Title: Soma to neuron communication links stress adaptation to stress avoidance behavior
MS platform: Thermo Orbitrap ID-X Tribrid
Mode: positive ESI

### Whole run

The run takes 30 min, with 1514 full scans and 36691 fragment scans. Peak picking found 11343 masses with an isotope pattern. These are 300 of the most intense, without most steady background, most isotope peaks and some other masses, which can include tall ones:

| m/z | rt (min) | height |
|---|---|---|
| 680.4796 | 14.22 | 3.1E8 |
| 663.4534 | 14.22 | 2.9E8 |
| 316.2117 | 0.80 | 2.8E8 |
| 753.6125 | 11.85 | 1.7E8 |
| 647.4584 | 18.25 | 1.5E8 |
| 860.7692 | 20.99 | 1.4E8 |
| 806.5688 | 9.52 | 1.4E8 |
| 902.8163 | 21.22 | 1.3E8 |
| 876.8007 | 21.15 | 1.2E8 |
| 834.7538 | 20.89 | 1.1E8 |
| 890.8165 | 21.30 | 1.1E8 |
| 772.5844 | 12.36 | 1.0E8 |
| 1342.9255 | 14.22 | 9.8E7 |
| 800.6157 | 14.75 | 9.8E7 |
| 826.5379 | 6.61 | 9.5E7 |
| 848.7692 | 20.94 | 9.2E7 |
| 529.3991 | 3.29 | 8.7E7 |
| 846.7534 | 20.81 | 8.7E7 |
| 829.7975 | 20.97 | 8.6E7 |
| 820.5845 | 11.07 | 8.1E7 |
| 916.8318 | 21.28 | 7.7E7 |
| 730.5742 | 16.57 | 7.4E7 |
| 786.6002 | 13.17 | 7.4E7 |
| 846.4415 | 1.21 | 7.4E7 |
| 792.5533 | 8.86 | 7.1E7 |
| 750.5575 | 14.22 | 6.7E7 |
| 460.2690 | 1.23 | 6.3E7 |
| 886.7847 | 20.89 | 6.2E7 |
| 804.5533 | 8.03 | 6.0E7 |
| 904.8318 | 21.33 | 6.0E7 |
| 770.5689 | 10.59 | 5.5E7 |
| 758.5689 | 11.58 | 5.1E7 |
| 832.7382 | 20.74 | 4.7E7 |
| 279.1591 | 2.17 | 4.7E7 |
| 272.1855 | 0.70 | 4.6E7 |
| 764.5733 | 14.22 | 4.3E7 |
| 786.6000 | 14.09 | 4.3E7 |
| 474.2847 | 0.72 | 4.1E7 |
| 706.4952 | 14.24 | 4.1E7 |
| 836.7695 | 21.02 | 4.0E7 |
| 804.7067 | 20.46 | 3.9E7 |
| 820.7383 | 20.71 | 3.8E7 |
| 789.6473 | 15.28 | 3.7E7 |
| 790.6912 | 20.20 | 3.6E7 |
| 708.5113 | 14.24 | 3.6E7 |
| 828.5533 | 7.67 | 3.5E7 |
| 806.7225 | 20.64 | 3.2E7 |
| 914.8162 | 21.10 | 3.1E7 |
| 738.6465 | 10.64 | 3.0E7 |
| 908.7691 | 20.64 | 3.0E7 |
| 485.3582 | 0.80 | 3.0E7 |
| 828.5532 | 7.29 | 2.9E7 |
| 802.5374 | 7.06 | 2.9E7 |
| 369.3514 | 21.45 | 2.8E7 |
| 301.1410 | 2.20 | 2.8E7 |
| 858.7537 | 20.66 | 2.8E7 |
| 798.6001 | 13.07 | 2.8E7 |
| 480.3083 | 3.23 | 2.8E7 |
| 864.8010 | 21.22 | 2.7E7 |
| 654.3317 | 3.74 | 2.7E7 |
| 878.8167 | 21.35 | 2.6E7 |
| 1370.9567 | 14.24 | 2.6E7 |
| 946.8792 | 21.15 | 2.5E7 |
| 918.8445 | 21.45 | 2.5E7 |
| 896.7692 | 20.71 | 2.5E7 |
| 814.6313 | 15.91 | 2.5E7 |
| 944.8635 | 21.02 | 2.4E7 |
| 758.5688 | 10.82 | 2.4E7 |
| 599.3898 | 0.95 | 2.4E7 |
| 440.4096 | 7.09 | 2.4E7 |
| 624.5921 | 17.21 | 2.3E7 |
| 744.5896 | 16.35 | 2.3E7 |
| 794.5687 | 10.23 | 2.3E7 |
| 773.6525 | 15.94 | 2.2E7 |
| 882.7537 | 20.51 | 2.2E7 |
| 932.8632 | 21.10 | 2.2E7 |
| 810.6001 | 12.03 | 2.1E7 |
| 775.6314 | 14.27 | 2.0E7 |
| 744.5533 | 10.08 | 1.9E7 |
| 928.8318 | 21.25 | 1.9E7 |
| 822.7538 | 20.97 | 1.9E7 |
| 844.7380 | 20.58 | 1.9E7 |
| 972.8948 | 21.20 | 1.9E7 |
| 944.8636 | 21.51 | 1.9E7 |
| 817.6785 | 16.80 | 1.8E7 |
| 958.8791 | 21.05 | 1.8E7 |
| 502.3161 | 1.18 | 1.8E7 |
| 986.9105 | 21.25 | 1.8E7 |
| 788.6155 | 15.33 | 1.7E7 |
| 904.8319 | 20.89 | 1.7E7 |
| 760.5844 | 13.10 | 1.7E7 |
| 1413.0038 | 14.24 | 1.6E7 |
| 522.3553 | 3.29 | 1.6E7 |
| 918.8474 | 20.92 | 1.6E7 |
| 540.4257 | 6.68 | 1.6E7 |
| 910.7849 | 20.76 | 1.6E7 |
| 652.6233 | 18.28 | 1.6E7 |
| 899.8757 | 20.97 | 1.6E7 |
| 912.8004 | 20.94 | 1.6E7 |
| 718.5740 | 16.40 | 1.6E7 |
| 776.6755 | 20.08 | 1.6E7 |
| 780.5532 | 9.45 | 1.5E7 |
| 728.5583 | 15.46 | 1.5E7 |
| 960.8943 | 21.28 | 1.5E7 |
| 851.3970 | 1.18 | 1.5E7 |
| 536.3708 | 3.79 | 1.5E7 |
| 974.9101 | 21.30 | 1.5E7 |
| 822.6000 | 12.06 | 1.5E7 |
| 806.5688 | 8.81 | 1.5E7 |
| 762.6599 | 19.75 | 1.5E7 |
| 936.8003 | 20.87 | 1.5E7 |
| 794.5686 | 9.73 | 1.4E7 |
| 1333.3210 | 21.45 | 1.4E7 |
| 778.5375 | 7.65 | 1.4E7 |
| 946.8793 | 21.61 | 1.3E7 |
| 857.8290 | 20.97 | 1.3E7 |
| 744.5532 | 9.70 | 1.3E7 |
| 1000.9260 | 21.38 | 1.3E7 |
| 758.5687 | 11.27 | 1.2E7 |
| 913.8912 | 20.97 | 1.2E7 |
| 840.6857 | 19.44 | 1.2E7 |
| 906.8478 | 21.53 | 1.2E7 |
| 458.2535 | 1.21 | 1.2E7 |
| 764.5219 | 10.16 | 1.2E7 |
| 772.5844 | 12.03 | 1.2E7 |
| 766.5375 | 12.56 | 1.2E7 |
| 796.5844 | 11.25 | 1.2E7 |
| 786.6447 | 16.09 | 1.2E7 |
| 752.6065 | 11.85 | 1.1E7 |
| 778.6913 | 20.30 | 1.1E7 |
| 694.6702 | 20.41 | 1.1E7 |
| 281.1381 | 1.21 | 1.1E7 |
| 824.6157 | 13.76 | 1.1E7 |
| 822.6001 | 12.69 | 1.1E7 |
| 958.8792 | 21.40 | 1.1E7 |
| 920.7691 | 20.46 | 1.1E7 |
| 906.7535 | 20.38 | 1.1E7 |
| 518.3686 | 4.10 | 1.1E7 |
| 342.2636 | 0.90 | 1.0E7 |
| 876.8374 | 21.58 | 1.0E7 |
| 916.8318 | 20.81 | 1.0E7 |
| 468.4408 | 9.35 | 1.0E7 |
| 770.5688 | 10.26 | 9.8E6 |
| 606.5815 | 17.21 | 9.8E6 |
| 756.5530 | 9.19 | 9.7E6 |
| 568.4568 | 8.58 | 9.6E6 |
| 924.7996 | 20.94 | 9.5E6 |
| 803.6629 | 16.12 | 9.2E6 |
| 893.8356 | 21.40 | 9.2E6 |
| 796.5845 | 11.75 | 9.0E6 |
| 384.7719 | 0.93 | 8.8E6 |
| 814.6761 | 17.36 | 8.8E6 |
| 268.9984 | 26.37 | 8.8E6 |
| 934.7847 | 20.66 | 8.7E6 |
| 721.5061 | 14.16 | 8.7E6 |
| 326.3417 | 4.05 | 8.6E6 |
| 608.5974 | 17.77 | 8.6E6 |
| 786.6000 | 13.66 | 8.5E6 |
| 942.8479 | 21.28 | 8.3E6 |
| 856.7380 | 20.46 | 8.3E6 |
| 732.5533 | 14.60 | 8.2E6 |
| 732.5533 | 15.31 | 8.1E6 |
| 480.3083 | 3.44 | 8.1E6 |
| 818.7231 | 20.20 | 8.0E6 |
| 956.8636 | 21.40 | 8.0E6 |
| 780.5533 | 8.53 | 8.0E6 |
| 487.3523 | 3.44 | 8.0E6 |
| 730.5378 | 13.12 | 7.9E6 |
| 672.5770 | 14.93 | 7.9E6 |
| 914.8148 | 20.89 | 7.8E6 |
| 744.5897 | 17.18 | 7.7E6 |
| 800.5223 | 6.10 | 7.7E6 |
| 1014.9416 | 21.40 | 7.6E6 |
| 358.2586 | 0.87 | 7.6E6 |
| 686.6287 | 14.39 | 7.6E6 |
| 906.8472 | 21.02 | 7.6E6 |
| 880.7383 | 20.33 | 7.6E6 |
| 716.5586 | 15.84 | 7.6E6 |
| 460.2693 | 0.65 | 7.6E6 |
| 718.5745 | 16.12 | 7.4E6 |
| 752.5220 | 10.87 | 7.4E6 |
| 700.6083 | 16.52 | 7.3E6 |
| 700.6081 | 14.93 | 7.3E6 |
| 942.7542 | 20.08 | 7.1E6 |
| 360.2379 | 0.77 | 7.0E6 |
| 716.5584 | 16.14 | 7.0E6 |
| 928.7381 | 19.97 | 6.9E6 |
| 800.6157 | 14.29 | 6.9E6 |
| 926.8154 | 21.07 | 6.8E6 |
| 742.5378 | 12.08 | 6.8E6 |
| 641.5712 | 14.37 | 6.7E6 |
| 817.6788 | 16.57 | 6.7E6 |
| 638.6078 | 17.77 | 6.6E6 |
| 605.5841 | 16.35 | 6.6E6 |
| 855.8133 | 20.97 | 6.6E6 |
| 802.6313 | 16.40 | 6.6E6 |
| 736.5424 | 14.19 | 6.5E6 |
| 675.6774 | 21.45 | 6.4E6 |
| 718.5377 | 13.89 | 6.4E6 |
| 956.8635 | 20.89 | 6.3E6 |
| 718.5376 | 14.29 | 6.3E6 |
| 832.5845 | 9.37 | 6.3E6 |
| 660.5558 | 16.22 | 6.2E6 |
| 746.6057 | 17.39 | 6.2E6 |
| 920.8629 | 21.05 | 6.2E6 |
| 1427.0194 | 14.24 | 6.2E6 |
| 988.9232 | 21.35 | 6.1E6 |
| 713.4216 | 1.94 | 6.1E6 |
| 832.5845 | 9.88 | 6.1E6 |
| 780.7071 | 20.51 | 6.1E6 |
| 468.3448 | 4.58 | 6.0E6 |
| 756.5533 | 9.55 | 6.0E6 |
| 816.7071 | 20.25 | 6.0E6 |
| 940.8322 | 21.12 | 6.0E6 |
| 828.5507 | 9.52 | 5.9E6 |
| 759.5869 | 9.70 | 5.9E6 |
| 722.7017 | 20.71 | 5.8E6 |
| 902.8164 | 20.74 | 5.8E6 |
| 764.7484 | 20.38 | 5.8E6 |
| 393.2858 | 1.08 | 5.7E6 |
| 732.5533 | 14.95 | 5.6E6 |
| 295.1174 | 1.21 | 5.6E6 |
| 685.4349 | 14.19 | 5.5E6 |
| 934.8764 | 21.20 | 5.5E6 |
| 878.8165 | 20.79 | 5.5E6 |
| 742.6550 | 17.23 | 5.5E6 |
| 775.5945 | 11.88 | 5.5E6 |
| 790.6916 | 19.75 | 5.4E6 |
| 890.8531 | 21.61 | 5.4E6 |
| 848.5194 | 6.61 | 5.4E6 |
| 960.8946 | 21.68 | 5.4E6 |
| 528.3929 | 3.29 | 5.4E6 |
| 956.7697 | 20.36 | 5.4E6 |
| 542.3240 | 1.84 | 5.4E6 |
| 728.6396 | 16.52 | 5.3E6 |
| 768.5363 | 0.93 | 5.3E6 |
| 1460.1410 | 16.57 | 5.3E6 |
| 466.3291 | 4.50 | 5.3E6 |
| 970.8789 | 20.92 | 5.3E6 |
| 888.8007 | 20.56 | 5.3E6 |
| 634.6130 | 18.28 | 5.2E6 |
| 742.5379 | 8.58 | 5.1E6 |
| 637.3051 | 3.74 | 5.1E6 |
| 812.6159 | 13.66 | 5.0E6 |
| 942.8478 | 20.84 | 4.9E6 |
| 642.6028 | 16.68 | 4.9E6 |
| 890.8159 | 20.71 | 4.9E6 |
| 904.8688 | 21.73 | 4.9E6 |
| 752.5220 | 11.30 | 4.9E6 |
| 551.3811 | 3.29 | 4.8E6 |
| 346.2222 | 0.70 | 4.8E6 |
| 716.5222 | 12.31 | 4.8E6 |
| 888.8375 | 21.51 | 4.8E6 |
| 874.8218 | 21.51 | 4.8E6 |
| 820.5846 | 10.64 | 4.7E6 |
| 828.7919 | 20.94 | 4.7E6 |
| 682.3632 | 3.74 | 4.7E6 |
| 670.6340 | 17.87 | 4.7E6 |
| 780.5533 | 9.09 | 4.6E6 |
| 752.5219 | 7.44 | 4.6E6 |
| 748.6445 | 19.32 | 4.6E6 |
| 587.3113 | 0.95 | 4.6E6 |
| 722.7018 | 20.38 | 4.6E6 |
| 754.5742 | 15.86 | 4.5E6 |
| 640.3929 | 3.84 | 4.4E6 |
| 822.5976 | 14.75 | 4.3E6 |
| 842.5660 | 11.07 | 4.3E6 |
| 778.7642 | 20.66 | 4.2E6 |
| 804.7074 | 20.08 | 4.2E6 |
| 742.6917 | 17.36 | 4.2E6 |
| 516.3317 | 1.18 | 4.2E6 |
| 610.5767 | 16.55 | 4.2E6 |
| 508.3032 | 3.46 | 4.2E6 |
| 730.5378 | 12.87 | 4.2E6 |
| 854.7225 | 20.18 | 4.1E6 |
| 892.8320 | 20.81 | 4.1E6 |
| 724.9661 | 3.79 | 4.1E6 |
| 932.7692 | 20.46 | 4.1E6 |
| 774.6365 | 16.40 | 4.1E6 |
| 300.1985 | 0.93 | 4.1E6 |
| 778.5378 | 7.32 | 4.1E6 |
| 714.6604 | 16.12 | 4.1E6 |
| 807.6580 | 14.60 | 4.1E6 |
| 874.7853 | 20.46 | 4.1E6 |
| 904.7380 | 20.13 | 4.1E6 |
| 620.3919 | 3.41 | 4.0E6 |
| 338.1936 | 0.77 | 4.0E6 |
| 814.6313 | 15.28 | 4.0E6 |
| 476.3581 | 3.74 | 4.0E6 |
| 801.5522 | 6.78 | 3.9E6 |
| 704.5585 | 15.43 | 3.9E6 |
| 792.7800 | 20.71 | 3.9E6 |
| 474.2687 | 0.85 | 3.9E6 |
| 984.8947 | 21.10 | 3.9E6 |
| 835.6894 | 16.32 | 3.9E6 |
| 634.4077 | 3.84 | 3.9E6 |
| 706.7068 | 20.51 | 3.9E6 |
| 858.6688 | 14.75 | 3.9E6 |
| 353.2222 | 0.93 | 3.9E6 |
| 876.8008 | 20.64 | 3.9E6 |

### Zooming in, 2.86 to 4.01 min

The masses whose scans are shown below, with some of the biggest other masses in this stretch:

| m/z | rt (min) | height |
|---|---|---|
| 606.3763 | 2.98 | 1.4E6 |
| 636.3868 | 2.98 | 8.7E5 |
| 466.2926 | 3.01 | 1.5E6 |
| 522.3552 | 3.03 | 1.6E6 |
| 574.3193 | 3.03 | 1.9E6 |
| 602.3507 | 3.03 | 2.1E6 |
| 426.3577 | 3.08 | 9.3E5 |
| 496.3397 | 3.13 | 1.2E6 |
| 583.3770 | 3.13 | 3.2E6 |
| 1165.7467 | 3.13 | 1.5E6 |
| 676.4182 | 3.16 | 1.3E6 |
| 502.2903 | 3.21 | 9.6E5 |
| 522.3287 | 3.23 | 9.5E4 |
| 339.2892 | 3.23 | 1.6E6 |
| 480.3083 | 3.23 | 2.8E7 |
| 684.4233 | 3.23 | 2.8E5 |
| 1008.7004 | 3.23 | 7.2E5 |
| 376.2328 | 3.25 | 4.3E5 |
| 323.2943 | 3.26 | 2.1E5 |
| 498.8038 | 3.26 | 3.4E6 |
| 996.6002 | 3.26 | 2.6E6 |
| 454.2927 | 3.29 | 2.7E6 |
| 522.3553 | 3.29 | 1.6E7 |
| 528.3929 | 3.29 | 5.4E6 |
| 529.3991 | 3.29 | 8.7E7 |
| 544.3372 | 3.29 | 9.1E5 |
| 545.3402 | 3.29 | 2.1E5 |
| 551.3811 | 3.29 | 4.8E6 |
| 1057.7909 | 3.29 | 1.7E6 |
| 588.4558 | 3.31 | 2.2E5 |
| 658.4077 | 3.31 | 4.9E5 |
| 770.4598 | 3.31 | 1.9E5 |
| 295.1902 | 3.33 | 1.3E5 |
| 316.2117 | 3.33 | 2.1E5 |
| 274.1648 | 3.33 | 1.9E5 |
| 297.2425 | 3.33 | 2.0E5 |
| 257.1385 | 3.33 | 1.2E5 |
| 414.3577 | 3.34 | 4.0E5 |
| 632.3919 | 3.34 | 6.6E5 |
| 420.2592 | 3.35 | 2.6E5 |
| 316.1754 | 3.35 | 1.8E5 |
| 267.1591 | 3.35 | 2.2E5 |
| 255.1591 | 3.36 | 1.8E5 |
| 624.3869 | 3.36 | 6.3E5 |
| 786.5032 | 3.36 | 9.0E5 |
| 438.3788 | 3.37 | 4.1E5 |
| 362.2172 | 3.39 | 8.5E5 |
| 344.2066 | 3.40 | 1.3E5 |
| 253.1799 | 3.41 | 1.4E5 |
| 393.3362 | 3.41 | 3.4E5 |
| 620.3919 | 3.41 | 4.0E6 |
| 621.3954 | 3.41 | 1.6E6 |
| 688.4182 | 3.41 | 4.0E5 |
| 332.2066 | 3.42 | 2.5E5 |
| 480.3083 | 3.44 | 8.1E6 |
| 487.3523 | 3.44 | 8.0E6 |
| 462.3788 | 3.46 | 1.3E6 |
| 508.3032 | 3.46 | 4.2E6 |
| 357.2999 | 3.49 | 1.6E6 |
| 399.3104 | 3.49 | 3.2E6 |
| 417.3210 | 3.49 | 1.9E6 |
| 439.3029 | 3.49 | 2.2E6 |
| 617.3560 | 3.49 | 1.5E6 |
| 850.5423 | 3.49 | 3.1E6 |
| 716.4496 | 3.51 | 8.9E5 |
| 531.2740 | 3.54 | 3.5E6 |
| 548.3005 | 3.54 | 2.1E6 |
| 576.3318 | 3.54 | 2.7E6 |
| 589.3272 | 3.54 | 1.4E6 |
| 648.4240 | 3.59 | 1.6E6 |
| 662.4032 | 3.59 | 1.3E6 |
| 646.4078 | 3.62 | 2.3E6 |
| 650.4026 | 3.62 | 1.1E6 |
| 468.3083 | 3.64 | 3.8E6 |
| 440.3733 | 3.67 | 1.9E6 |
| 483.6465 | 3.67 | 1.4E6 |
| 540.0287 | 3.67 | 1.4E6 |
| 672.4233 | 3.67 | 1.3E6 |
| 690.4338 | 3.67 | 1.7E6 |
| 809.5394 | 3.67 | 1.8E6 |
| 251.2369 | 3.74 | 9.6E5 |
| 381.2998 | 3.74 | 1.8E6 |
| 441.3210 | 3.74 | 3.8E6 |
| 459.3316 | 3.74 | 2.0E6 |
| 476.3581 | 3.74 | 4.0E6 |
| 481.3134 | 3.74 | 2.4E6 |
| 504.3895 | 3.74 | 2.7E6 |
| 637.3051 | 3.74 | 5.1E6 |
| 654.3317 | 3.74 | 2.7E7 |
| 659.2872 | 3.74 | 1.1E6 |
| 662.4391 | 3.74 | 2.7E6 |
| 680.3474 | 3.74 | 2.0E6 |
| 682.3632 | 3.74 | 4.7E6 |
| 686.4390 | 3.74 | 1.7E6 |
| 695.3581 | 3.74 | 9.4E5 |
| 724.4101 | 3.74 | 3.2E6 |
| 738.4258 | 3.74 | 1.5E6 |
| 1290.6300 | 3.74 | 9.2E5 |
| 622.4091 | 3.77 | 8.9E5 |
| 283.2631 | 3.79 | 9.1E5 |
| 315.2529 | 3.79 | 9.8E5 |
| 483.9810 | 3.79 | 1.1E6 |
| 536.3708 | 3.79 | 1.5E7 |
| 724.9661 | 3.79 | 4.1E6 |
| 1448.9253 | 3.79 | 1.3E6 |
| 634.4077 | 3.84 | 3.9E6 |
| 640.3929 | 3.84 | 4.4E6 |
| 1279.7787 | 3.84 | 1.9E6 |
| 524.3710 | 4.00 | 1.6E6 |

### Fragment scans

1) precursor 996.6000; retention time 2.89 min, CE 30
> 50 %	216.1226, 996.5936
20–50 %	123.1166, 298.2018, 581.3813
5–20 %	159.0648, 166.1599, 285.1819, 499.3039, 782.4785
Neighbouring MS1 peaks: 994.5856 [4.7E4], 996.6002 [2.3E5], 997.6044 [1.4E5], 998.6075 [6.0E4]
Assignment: Fragments with one fitting formula: 159.0648 C7H11O4+, 123.1166 C9H15+. Formula: undetermined. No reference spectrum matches.

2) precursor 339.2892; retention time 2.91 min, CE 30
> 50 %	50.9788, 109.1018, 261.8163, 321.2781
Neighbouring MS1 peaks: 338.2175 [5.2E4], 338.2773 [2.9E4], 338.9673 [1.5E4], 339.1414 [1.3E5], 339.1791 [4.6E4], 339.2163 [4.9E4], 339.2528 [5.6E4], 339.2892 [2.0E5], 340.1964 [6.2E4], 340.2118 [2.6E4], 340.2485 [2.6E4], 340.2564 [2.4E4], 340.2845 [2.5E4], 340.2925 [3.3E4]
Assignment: Composition C21H39O3+; not identified further.
Peak formulas, by exact mass: 109.1018 = C8H13+; 321.2781 = C21H37O2+ loss of H2O

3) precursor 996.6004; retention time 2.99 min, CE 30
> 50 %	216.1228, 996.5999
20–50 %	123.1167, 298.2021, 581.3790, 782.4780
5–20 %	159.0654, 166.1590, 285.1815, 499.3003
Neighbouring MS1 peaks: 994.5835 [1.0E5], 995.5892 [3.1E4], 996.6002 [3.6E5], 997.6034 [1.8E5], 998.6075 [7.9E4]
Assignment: Fragments with one fitting formula: 166.1590 C11H20N+, 123.1167 C9H15+. Formula: undetermined. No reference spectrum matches.

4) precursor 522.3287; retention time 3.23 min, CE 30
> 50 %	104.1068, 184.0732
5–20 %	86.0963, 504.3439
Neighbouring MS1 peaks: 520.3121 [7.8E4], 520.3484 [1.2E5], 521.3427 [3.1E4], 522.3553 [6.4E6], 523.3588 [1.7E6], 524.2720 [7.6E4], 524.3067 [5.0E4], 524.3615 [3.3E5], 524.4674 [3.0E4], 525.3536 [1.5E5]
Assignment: Fragments with one fitting formula: 104.1068 C5H14NO+, 86.0963 C5H12N+. Often a marker: 104.1068 (choline); isomers are possible. Formula: undetermined. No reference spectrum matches. The spectrum may be mixed.

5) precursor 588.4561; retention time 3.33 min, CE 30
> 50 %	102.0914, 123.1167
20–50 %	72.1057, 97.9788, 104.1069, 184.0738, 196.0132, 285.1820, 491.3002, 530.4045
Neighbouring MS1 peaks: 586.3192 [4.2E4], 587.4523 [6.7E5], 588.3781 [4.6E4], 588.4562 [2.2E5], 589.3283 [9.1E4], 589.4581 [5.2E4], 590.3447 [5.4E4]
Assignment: Fragments with one fitting formula: 123.1167 C9H15+, 104.1069 C5H14NO+, 102.0914 C5H12NO+. Often a marker: 104.1069 (choline); isomers are possible. Formula: undetermined. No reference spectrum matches.

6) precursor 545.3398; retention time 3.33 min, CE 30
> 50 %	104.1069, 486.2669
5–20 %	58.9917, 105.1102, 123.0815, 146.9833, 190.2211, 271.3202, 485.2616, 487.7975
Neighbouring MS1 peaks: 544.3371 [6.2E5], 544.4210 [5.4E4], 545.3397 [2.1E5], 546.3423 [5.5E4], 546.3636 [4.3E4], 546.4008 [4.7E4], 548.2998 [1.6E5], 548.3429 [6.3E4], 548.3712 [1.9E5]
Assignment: A weak lead: LPC 18:1, C26H52NO7P, [M+Na]+. What was isolated is the M+1 isotope of that ion.

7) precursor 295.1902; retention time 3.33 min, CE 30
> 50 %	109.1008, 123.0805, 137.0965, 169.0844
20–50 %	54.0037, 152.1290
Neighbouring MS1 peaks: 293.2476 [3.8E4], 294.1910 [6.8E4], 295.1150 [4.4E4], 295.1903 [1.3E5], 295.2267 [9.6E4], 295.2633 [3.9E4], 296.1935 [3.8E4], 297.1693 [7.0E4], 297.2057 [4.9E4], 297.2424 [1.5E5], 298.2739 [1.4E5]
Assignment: Best ion formula, uncertain: C17H27O4+. The spectrum may be mixed.
Peak formulas, by exact mass: 109.1008 = C8H13+; 123.0805 = C8H11O+; 137.0965 = C9H13O+

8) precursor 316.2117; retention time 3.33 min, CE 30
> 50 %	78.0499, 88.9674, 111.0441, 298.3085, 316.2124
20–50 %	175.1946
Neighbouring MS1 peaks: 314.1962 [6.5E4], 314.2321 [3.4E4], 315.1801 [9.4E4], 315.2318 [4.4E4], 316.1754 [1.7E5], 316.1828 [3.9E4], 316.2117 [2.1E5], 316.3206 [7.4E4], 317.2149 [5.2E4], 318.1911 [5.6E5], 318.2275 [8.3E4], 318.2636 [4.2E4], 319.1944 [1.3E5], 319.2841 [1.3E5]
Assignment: Composition C16H30NO5+; not identified further. A better scan would help confirm this. The spectrum may be mixed.

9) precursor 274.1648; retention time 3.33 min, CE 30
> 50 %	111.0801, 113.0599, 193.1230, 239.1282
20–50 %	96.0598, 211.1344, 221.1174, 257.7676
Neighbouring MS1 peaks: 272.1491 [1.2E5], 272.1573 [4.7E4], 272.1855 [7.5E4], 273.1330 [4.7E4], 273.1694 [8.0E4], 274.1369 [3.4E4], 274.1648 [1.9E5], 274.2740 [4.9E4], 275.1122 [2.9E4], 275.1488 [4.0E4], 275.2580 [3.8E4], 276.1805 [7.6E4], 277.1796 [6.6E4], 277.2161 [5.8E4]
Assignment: Likely formula C13H20O5 ([M+NH4]+, ion C13H24NO5+).
Peak formulas, by exact mass: 111.0801 = C7H11O+; 113.0599 = C6H9O2+; 221.1174 = C13H17O3+ loss of 2 H2O + NH3; 239.1282 = C13H19O4+ loss of H2O + NH3

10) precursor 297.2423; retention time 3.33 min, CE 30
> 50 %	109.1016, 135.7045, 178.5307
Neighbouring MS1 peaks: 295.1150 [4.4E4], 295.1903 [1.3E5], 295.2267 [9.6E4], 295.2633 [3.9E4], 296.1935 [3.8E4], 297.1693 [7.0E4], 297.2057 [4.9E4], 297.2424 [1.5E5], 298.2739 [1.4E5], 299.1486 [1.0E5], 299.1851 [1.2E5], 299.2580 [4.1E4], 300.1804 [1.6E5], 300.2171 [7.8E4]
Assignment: Composition C18H33O3+; not identified further. A better scan would help confirm this. Some main peaks are unassigned, so the spectrum may be mixed.

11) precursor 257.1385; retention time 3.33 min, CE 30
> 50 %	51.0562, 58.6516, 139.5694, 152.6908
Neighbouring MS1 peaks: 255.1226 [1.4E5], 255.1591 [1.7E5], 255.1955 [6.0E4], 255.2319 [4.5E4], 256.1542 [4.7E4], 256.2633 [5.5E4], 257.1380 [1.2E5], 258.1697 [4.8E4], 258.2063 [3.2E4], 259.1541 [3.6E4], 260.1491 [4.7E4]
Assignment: Composition C13H21O5+; not identified further. Another ion of the same compound would help confirm this. Some main peaks are unassigned, so the spectrum may be mixed.

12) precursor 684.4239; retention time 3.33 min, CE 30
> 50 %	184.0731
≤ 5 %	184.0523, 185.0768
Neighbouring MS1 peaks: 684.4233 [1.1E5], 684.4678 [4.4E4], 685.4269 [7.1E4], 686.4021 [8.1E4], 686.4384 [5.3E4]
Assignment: Formula candidates: C36H63NO9P+, score 0.45. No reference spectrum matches.

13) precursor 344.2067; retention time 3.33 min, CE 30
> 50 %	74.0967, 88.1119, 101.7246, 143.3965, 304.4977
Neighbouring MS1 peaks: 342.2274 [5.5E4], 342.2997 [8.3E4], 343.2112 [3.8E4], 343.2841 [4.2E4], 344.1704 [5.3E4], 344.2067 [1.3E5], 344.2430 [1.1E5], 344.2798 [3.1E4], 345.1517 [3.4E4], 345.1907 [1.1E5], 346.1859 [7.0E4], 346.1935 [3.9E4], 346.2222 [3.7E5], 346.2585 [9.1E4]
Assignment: Best ion formula, uncertain: C17H30NO6+. A better scan would help confirm this. Some main peaks are unassigned, so the spectrum may be mixed. The spectrum may be mixed.

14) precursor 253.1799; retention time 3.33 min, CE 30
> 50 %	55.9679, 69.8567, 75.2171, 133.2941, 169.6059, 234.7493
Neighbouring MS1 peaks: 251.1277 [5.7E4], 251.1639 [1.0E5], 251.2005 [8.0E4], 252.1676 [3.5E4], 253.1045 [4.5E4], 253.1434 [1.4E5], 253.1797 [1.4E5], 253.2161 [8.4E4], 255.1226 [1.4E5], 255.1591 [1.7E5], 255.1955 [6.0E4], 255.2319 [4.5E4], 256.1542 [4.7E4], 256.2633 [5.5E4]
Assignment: Composition C15H25O3+; not identified further. A better scan would help confirm this. Some main peaks are unassigned, so the spectrum may be mixed. The spectrum may be mixed.

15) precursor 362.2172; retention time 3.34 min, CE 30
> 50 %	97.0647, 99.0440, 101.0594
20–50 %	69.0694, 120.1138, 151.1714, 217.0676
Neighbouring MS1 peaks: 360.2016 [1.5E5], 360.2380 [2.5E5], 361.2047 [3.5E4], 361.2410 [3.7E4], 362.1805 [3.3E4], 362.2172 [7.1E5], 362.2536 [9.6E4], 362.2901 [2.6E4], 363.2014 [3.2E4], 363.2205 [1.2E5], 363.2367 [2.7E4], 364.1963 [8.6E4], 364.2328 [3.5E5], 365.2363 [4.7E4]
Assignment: Best ion formula, uncertain: C17H32NO7+.
Possible structures for C17H28O7 [M+NH4]+ (probability): [6-oxo-6-(2-prop-2-enoyloxyethoxy)hexyl] 6-hydroxyhexanoate, C=CC(=O)OCCOC(=O)CCCCCOC(=O)CCCCCO 0.43; not listed 0.57
Peak formulas, by exact mass: 69.0694 = C5H9+; 97.0647 = C6H9O+; 99.0440 = C5H7O2+; 101.0594 = C5H9O2+

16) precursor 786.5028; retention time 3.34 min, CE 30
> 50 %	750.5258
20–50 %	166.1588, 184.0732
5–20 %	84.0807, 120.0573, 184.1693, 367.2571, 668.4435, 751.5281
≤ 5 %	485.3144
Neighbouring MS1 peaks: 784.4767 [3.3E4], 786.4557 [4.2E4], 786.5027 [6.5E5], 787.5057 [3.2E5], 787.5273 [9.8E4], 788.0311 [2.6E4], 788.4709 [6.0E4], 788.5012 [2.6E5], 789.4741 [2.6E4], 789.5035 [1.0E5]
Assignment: Precursor loses HCl to 750.5258. Fragments with one fitting formula: 166.1588 C11H20N+, 84.0807 C5H10N+. Often a marker: 84.0807 (lysine or pipecolate immonium); isomers are possible. Formula: undetermined. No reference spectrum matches.

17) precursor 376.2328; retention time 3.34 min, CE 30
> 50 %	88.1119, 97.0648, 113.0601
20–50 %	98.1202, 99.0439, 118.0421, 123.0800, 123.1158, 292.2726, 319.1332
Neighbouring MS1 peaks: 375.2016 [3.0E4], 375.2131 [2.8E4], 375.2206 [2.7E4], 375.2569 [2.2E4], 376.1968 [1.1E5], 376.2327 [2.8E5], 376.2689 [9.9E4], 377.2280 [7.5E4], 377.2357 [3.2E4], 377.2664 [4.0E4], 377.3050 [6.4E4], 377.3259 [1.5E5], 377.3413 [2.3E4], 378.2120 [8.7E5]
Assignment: Composition C18H34NO7+; not identified further. A better scan would help confirm this.
Peak formulas, by exact mass: 88.1119 = C5H14N+; 97.0648 = C6H9O+; 99.0439 = C5H7O2+; 113.0601 = C6H9O2+; 118.0421 = C8H6O+•; 123.0800 = C8H11O+; 123.1158 = C9H15+

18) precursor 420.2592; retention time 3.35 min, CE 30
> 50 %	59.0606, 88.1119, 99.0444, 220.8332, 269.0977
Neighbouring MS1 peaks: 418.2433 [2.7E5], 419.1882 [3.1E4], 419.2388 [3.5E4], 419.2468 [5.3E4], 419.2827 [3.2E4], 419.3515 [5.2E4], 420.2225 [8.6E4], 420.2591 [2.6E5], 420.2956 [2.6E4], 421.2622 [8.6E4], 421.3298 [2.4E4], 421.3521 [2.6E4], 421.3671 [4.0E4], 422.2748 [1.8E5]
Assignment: Best ion formula, uncertain: C20H38NO8+. A better scan would help confirm this. Some main peaks are unassigned, so the spectrum may be mixed.

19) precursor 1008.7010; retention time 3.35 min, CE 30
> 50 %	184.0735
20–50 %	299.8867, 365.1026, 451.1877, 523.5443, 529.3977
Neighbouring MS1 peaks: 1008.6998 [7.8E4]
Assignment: Best ion formula, uncertain: C48H104N3O14P2+. Another ion of the same compound would help confirm this.

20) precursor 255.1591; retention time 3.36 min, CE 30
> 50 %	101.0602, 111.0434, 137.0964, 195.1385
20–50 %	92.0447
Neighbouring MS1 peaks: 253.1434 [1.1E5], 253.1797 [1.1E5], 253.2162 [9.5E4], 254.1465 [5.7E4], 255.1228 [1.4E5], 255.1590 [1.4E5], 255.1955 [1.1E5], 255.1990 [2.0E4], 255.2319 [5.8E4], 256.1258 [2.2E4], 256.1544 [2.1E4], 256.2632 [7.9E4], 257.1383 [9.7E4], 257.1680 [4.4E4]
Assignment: Best ion formula, uncertain: C14H23O4+. The spectrum may be mixed.
Peak formulas, by exact mass: 101.0602 = C5H9O2+; 111.0434 = C6H7O2+; 137.0964 = C9H13O+; 195.1385 = C12H19O2+ loss of C2H4O2

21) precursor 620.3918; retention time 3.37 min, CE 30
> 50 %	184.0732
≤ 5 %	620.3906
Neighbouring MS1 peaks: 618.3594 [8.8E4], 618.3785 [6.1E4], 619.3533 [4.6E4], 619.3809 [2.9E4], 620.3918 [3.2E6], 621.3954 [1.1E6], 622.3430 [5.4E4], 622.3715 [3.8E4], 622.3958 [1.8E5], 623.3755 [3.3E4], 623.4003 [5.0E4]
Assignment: Composition C31H59NO9P+; not identified further. Class: Glycerophospholipids.
Peak formulas, by exact mass: 184.0732 = C5H15NO4P+; 620.3906 = C31H59NO9P+ (precursor)

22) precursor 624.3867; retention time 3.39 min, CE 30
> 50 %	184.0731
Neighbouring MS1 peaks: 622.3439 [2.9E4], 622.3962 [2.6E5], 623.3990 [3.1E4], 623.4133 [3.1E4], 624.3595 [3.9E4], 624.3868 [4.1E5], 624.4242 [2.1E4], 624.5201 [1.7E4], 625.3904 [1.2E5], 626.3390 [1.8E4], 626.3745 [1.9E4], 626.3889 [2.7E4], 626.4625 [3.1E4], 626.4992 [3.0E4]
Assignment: Composition C30H59NO10P+; not identified further. Class: Glycerophospholipids.
Peak formulas, by exact mass: 184.0731 = C5H15NO4P+

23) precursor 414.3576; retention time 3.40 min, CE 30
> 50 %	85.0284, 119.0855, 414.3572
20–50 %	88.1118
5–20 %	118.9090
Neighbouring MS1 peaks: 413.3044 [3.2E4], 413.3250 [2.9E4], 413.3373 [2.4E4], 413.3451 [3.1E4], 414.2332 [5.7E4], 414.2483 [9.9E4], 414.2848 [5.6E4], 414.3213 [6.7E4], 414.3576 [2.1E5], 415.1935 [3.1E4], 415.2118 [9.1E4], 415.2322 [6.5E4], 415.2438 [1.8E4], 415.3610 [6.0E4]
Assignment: Best ion formula, uncertain: C24H48NO4+. The spectrum may be mixed.
Peak formulas, by exact mass: 85.0284 = C4H5O2+; 88.1118 = C5H14N+; 119.0855 = C9H11+; 414.3572 = C24H48NO4+ (precursor)

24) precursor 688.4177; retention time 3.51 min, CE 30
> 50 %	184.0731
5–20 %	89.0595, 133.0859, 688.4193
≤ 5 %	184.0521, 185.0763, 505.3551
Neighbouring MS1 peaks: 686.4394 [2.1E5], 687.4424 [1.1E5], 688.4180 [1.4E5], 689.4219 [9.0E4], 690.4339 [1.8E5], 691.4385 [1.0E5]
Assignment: Likely formula C35H62NO10P ([M+H]+, ion C35H63NO10P+).
Peak formulas, by exact mass: 184.0731 = C5H15NO4P+; 688.4193 = C35H63NO10P+ (precursor)

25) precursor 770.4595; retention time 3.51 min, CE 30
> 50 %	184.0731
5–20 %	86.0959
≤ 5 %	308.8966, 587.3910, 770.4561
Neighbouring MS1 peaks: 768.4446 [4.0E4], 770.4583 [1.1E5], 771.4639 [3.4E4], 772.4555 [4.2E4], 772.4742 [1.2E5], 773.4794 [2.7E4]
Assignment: Best ion formula, uncertain: C38H70NNaO11P+. Another ion of the same compound would help confirm this.
Peak formulas, by exact mass: 86.0959 = C5H12N+; 770.4561 = C38H70NNaO11P+ (precursor)

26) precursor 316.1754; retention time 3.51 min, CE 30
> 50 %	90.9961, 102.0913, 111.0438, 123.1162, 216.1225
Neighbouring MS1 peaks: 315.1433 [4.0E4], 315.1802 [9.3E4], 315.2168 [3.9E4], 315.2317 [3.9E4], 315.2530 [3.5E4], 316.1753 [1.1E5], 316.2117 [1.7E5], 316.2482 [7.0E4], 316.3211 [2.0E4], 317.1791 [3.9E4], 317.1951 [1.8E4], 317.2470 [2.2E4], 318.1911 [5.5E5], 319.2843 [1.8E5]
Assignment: Composition C15H26NO6+; not identified further. Another ion of the same compound would help confirm this.
Peak formulas, by exact mass: 102.0913 = C5H12NO+; 111.0438 = C6H7O2+; 123.1162 = C9H15+; 216.1225 = C10H18NO4+

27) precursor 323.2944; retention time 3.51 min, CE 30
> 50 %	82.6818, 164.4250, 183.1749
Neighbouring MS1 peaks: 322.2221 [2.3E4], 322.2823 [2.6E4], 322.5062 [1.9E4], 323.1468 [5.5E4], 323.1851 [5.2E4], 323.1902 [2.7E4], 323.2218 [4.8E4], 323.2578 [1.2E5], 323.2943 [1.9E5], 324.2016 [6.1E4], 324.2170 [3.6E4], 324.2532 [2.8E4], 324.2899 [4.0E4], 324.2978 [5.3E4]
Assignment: Best ion formula, uncertain: C21H39O2+. A better scan would help confirm this. Some main peaks are unassigned, so the spectrum may be mixed. The spectrum may be mixed.

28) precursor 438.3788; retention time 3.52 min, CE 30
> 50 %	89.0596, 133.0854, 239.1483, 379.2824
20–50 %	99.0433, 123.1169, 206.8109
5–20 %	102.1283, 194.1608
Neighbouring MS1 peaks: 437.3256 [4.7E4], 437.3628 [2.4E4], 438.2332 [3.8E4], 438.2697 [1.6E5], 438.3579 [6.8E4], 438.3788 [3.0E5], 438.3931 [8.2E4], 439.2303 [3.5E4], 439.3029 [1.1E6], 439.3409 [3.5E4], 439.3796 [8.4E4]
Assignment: Likely formula C23H48O6 ([M+NH4]+, ion C23H52NO6+). Class: Organooxygen compounds. The spectrum may be mixed.
Possible structures for C23H48O6 [M+NH4]+ (probability): 2-[2-[2-[2-(2-tridecoxyethoxy)ethoxy]ethoxy]ethoxy]ethanol, CCCCCCCCCCCCCOCCOCCOCCOCCOCCO 0.25; CCCCCCCCCCCC(C)OCCOCCOCCOCCOCCO (in silico) 0.04; not listed 0.71
Peak formulas, by exact mass: 99.0433 = C5H7O2+; 123.1169 = C9H15+; 239.1483 = C10H23O6+

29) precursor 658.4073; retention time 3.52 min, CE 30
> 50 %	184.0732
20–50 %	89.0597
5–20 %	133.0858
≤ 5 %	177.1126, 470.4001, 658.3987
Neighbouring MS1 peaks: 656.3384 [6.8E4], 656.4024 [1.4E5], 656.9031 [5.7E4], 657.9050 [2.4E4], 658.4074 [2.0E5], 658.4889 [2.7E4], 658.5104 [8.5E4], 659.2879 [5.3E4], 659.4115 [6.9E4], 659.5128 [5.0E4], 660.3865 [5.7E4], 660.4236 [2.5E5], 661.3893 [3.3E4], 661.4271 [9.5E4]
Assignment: A weak lead: PS O-28:4, C34H60NO9P, [M+H]+.
Peak formulas, by exact mass: 184.0732 = C5H15NO4P+

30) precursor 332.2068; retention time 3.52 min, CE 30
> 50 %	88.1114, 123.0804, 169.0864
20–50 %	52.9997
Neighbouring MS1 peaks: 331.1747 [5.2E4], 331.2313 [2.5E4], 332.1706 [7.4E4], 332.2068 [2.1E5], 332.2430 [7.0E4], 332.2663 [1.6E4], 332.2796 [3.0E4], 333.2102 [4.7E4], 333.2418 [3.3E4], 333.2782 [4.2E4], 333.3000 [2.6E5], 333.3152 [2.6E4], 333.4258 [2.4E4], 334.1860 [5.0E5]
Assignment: Best ion formula, uncertain: C16H30NO6+. A better scan would help confirm this.
Peak formulas, by exact mass: 88.1114 = C5H14N+; 123.0804 = C8H11O+; 169.0864 = C9H13O3+

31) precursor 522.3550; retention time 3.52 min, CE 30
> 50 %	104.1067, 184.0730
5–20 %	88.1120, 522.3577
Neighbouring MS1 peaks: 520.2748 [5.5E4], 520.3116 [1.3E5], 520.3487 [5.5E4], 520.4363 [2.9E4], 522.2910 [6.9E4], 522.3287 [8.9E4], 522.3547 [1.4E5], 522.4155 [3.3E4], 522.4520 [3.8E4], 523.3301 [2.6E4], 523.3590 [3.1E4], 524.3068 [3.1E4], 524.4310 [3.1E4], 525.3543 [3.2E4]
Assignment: Composition C26H53NO7P+; not identified further. Class: Glycerophospholipids.
Peak formulas, by exact mass: 88.1120 = C5H14N+; 104.1067 = C5H14NO+; 184.0730 = C5H15NO4P+; 522.3577 = C26H53NO7P+ (precursor)

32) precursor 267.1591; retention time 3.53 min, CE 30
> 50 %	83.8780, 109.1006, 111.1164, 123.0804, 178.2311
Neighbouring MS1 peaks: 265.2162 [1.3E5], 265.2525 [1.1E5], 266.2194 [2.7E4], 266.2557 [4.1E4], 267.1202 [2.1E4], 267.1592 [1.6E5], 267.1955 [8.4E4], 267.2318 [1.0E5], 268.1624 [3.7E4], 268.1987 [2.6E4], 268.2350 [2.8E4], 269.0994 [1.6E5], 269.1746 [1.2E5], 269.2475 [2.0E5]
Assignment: Best ion formula, uncertain: C15H23O4+. The spectrum may be mixed.
Peak formulas, by exact mass: 109.1006 = C8H13+; 111.1164 = C8H15+; 123.0804 = C8H11O+

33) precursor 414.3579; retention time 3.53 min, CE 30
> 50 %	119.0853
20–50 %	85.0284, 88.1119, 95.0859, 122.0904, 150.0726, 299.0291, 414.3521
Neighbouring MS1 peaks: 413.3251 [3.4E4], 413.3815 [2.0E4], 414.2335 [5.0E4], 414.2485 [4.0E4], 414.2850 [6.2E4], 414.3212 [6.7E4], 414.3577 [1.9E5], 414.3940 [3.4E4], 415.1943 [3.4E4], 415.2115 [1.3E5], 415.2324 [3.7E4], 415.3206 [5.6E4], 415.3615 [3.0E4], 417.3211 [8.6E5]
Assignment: Best ion formula, uncertain: C24H48NO4+. The spectrum may be mixed.
Peak formulas, by exact mass: 85.0284 = C4H5O2+; 88.1119 = C5H14N+; 95.0859 = C7H11+; 119.0853 = C9H11+

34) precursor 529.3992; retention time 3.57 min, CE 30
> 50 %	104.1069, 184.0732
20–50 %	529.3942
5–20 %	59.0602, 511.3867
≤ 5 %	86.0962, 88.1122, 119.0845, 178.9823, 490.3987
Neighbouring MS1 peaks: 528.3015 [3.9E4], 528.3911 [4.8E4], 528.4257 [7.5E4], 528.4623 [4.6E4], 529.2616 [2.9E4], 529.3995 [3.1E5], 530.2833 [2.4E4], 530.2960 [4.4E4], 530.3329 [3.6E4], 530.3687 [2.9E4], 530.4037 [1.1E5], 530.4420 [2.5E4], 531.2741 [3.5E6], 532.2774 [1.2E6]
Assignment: The ion is best explained as C32H53N2O4+.
Peak formulas, by exact mass: 59.0602 = C2H7N2+; 86.0962 = C5H12N+; 88.1122 = C5H14N+; 104.1069 = C5H14NO+; 119.0845 = C9H11+; 529.3942 = C32H53N2O4+ (precursor)

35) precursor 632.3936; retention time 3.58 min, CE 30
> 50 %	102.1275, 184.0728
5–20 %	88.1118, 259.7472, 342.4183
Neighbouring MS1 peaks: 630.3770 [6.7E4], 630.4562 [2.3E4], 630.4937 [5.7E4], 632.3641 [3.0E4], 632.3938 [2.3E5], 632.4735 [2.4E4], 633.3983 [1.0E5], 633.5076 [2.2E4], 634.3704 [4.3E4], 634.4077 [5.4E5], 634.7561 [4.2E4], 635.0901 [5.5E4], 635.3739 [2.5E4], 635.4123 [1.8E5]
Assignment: Fragments with one fitting formula: 102.1275 C6H16N+, 88.1118 C5H14N+. Formula candidates: C39H54NO6+, score 0.26; C32H59NO9P+, score 0.16. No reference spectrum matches.

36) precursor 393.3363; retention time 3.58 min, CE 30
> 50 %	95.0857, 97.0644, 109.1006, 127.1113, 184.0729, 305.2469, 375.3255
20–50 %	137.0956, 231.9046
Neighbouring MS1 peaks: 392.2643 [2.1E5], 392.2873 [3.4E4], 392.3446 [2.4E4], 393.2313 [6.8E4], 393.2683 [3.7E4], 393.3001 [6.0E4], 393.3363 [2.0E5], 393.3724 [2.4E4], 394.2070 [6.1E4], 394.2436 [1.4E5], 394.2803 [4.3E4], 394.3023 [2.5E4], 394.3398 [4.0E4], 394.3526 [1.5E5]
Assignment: Level 4: C25H45O3+.
Peak formulas, by exact mass: 95.0857 = C7H11+; 97.0644 = C6H9O+; 109.1006 = C8H13+; 127.1113 = C8H15O+; 137.0956 = C9H13O+; 305.2469 = C20H33O2+ loss of C5H12O; 375.3255 = C25H43O2+ loss of H2O

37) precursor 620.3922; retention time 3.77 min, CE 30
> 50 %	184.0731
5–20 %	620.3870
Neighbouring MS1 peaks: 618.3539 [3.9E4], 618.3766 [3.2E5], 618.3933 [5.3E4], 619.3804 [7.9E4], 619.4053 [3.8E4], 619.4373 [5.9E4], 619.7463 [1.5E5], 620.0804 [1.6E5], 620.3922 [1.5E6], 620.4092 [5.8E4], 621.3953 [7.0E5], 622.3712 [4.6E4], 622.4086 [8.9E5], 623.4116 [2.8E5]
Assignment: Best ion formula, uncertain: C31H59NO9P+.
Peak formulas, by exact mass: 184.0731 = C5H15NO4P+; 620.3870 = C31H59NO9P+ (precursor)

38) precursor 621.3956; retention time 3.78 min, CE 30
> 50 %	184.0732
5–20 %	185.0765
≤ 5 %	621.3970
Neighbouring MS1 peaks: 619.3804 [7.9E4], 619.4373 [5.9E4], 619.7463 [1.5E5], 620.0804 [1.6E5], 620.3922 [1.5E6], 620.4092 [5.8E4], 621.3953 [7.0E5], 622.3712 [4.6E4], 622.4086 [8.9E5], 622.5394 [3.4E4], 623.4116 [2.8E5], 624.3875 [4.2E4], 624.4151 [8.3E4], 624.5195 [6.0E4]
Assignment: Composition C31H59NO9P+; not identified further. Class: Glycerophospholipids. What was isolated is the M+1 isotope of that ion.

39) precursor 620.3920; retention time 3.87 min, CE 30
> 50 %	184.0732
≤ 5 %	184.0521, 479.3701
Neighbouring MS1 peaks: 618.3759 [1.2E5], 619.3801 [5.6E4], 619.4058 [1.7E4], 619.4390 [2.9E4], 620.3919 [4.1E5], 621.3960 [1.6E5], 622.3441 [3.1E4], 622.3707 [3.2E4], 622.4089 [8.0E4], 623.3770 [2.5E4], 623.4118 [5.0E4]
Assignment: Composition C31H59NO9P+; not identified further. Class: Glycerophospholipids.
Peak formulas, by exact mass: 184.0732 = C5H15NO4P+

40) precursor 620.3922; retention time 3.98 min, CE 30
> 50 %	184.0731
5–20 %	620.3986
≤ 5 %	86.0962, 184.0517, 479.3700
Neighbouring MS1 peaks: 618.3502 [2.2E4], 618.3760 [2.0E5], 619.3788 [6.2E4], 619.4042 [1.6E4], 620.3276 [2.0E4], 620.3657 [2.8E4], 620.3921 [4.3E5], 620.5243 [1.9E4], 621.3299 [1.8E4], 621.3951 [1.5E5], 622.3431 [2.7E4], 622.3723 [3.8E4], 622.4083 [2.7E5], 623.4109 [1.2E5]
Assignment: Composition C31H59NO9P+; not identified further. Class: Glycerophospholipids.
Peak formulas, by exact mass: 184.0731 = C5H15NO4P+; 620.3986 = C31H59NO9P+ (precursor)

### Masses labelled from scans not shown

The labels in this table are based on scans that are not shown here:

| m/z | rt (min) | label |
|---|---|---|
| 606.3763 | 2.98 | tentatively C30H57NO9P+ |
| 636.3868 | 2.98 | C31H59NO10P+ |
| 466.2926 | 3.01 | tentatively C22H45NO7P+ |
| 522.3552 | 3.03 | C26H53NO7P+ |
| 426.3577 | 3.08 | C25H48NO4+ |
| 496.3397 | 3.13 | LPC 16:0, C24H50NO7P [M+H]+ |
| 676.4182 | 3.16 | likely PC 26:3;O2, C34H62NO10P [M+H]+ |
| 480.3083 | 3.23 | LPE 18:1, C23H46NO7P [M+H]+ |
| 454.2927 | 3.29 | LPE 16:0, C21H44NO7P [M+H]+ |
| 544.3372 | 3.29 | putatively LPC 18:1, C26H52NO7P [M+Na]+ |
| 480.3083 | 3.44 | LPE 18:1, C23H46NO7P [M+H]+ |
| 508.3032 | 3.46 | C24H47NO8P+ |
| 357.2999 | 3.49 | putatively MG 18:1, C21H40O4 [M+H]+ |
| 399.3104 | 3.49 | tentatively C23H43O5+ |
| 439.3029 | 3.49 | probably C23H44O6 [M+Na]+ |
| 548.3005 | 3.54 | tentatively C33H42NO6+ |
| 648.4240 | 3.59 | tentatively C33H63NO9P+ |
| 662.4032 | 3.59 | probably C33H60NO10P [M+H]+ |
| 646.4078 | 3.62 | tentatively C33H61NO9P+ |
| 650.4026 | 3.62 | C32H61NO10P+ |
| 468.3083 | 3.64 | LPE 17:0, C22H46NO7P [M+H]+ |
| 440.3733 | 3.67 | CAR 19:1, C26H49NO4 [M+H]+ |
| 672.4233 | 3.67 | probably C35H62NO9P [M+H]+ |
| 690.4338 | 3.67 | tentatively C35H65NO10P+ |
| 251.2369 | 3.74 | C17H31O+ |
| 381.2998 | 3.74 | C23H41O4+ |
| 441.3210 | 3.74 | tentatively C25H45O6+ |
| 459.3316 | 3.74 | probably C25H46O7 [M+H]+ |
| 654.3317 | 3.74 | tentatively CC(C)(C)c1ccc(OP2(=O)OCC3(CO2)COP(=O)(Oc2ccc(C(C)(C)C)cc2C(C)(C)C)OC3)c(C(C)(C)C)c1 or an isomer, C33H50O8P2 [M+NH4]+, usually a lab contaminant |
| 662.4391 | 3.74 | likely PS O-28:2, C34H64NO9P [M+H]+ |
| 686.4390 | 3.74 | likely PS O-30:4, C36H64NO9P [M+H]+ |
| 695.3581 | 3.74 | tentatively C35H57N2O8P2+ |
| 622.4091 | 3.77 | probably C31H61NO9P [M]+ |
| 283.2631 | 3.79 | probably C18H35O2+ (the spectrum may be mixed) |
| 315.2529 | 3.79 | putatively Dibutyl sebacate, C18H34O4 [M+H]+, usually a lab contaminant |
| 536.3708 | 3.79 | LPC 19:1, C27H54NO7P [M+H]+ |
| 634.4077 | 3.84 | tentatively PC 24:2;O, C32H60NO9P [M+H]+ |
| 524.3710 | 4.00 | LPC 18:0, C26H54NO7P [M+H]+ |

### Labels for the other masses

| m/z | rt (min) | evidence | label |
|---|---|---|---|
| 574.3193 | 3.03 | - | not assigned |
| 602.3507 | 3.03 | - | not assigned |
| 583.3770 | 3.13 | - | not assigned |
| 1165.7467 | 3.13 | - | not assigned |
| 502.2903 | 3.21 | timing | probably [M+Na]+ of the molecule that gives 480.3083 (LPE 18:1) |
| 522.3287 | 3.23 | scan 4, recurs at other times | not assigned (perhaps background, or a peak's tail) |
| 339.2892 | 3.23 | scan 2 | C21H39O3+ |
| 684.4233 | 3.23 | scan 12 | not assigned |
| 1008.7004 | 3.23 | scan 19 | tentatively C48H104N3O14P2+ |
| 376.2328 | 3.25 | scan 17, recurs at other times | probably C18H34NO7+ (perhaps background, or a peak's tail) |
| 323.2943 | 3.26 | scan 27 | tentatively C21H39O2+ (the spectrum may be mixed) |
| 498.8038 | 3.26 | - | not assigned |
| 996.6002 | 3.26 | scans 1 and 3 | not assigned |
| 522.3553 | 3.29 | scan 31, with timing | probably [M+H]+ of the molecule that gives 544.3372 (putatively LPC 18:1) |
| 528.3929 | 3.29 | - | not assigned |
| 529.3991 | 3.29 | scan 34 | C32H53N2O4+, which with 551.3811 and 1057.7909 fits [M+H]+ of C32H52N2O4 |
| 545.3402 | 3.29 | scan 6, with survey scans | probably an isotope peak of 544.3372 |
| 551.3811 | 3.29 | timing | probably [M+Na]+ of the molecule that gives 529.3991 (C32H52N2O4) |
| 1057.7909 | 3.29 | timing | probably [2M+H]+ of the molecule that gives 529.3991 (C32H52N2O4) |
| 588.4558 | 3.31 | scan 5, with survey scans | probably an isotope peak of 587.4525 |
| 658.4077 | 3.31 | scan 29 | tentatively PS O-28:4, C34H60NO9P [M+H]+ |
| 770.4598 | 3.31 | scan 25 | tentatively C38H70NNaO11P+ |
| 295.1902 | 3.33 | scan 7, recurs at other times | tentatively C17H27O4+ (the spectrum may be mixed) (perhaps background, or a peak's tail) |
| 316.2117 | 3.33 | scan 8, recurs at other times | probably C16H30NO5+ (the spectrum may be mixed) (perhaps background, or a peak's tail) |
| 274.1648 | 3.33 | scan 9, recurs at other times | probably C13H20O5 [M+NH4]+ (perhaps background, or a peak's tail) |
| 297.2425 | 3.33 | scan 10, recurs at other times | probably C18H33O3+ (the spectrum may be mixed) (perhaps background, or a peak's tail) |
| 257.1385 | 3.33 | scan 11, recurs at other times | probably C13H21O5+ (the spectrum may be mixed) (perhaps background, or a peak's tail) |
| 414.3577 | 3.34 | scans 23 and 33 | tentatively C24H48NO4+ (the spectrum may be mixed) |
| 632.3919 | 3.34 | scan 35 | not assigned |
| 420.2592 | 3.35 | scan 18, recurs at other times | tentatively C20H38NO8+ (the spectrum may be mixed) (perhaps background, or a peak's tail) |
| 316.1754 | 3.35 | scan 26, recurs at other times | probably C15H26NO6+ (perhaps background, or a peak's tail) |
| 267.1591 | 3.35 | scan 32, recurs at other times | tentatively C15H23O4+ (the spectrum may be mixed) (perhaps background, or a peak's tail) |
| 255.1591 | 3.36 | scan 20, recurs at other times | tentatively C14H23O4+ (the spectrum may be mixed) (perhaps background, or a peak's tail) |
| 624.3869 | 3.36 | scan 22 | C30H59NO10P+ |
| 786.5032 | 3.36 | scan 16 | not assigned |
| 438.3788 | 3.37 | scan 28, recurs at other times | probably C23H48O6 [M+NH4]+ (the spectrum may be mixed) (perhaps background, or a peak's tail) |
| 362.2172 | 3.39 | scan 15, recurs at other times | tentatively C17H32NO7+ (perhaps background, or a peak's tail) |
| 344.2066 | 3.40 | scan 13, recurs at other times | tentatively C17H30NO6+ (the spectrum may be mixed) (perhaps background, or a peak's tail) |
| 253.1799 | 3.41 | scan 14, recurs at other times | probably C15H25O3+ (the spectrum may be mixed) (perhaps background, or a peak's tail) |
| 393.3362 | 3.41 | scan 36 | C25H45O3+ |
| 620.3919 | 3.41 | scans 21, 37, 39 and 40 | C31H59NO9P+ |
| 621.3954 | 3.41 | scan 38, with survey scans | probably an isotope peak of 620.3919 |
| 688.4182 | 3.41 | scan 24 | probably C35H62NO10P [M+H]+ |
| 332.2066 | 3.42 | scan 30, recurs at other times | tentatively C16H30NO6+ (perhaps background, or a peak's tail) |
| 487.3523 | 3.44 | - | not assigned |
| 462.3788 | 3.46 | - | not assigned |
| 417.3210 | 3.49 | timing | probably [M+H]+ of the molecule that gives 439.3029 (C23H44O6) |
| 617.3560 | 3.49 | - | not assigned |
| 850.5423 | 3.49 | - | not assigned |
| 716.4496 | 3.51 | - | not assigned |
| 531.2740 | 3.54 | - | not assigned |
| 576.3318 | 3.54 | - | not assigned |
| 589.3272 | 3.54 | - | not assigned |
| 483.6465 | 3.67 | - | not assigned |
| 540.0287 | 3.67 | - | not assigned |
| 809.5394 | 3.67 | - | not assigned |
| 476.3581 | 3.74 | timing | probably [M+NH4]+ of the molecule that gives 459.3316 (C25H46O7) |
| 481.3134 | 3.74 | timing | probably [M+Na]+ of the molecule that gives 459.3316 (C25H46O7) |
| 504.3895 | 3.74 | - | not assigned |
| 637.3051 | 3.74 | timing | probably [M+H]+ of the molecule that gives 654.3317 (C33H50O8P2), usually a lab contaminant |
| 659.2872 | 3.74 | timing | probably [M+Na]+ of the molecule that gives 654.3317 (C33H50O8P2), usually a lab contaminant |
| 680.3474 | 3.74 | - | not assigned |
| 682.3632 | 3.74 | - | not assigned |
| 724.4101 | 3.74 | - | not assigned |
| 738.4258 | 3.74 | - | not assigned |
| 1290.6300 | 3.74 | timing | probably [2M+NH4]+ of the molecule that gives 654.3317 (C33H50O8P2), usually a lab contaminant |
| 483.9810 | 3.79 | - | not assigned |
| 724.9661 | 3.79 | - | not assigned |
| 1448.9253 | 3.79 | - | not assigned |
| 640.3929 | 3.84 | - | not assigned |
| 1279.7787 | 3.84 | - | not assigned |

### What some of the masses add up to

- At 3.23 min, 2 masses probably come from one molecule, LPE 18:1 (C23H46NO7P): 480.3083 [M+H]+ and 502.2903 [M+Na]+.
- At 3.29 min, 2 masses probably come from one molecule, putatively LPC 18:1 (C26H52NO7P): 544.3372 [M+Na]+ and 522.3553 [M+H]+.
- At 3.29 min, 3 masses probably come from one molecule, C32H52N2O4: 529.3991 [M+H]+, 551.3811 [M+Na]+ and 1057.7909 [2M+H]+.
- At 3.49 min, 2 masses probably come from one molecule, C23H44O6: 439.3029 [M+Na]+ and 417.3210 [M+H]+.
- At 3.74 min, 4 masses probably come from one molecule, tentatively CC(C)(C)c1ccc(OP2(=O)OCC3(CO2)COP(=O)(Oc2ccc(C(C)(C)C)cc2C(C)(C)C)OC3)c(C(C)(C)C)c1 or an isomer (C33H50O8P2), usually a lab contaminant: 654.3317 [M+NH4]+, 637.3051 [M+H]+, 659.2872 [M+Na]+ and 1290.6300 [2M+NH4]+.
- At 3.74 min, 3 masses probably come from one molecule, C25H46O7: 459.3316 [M+H]+, 481.3134 [M+Na]+ and 476.3581 [M+NH4]+.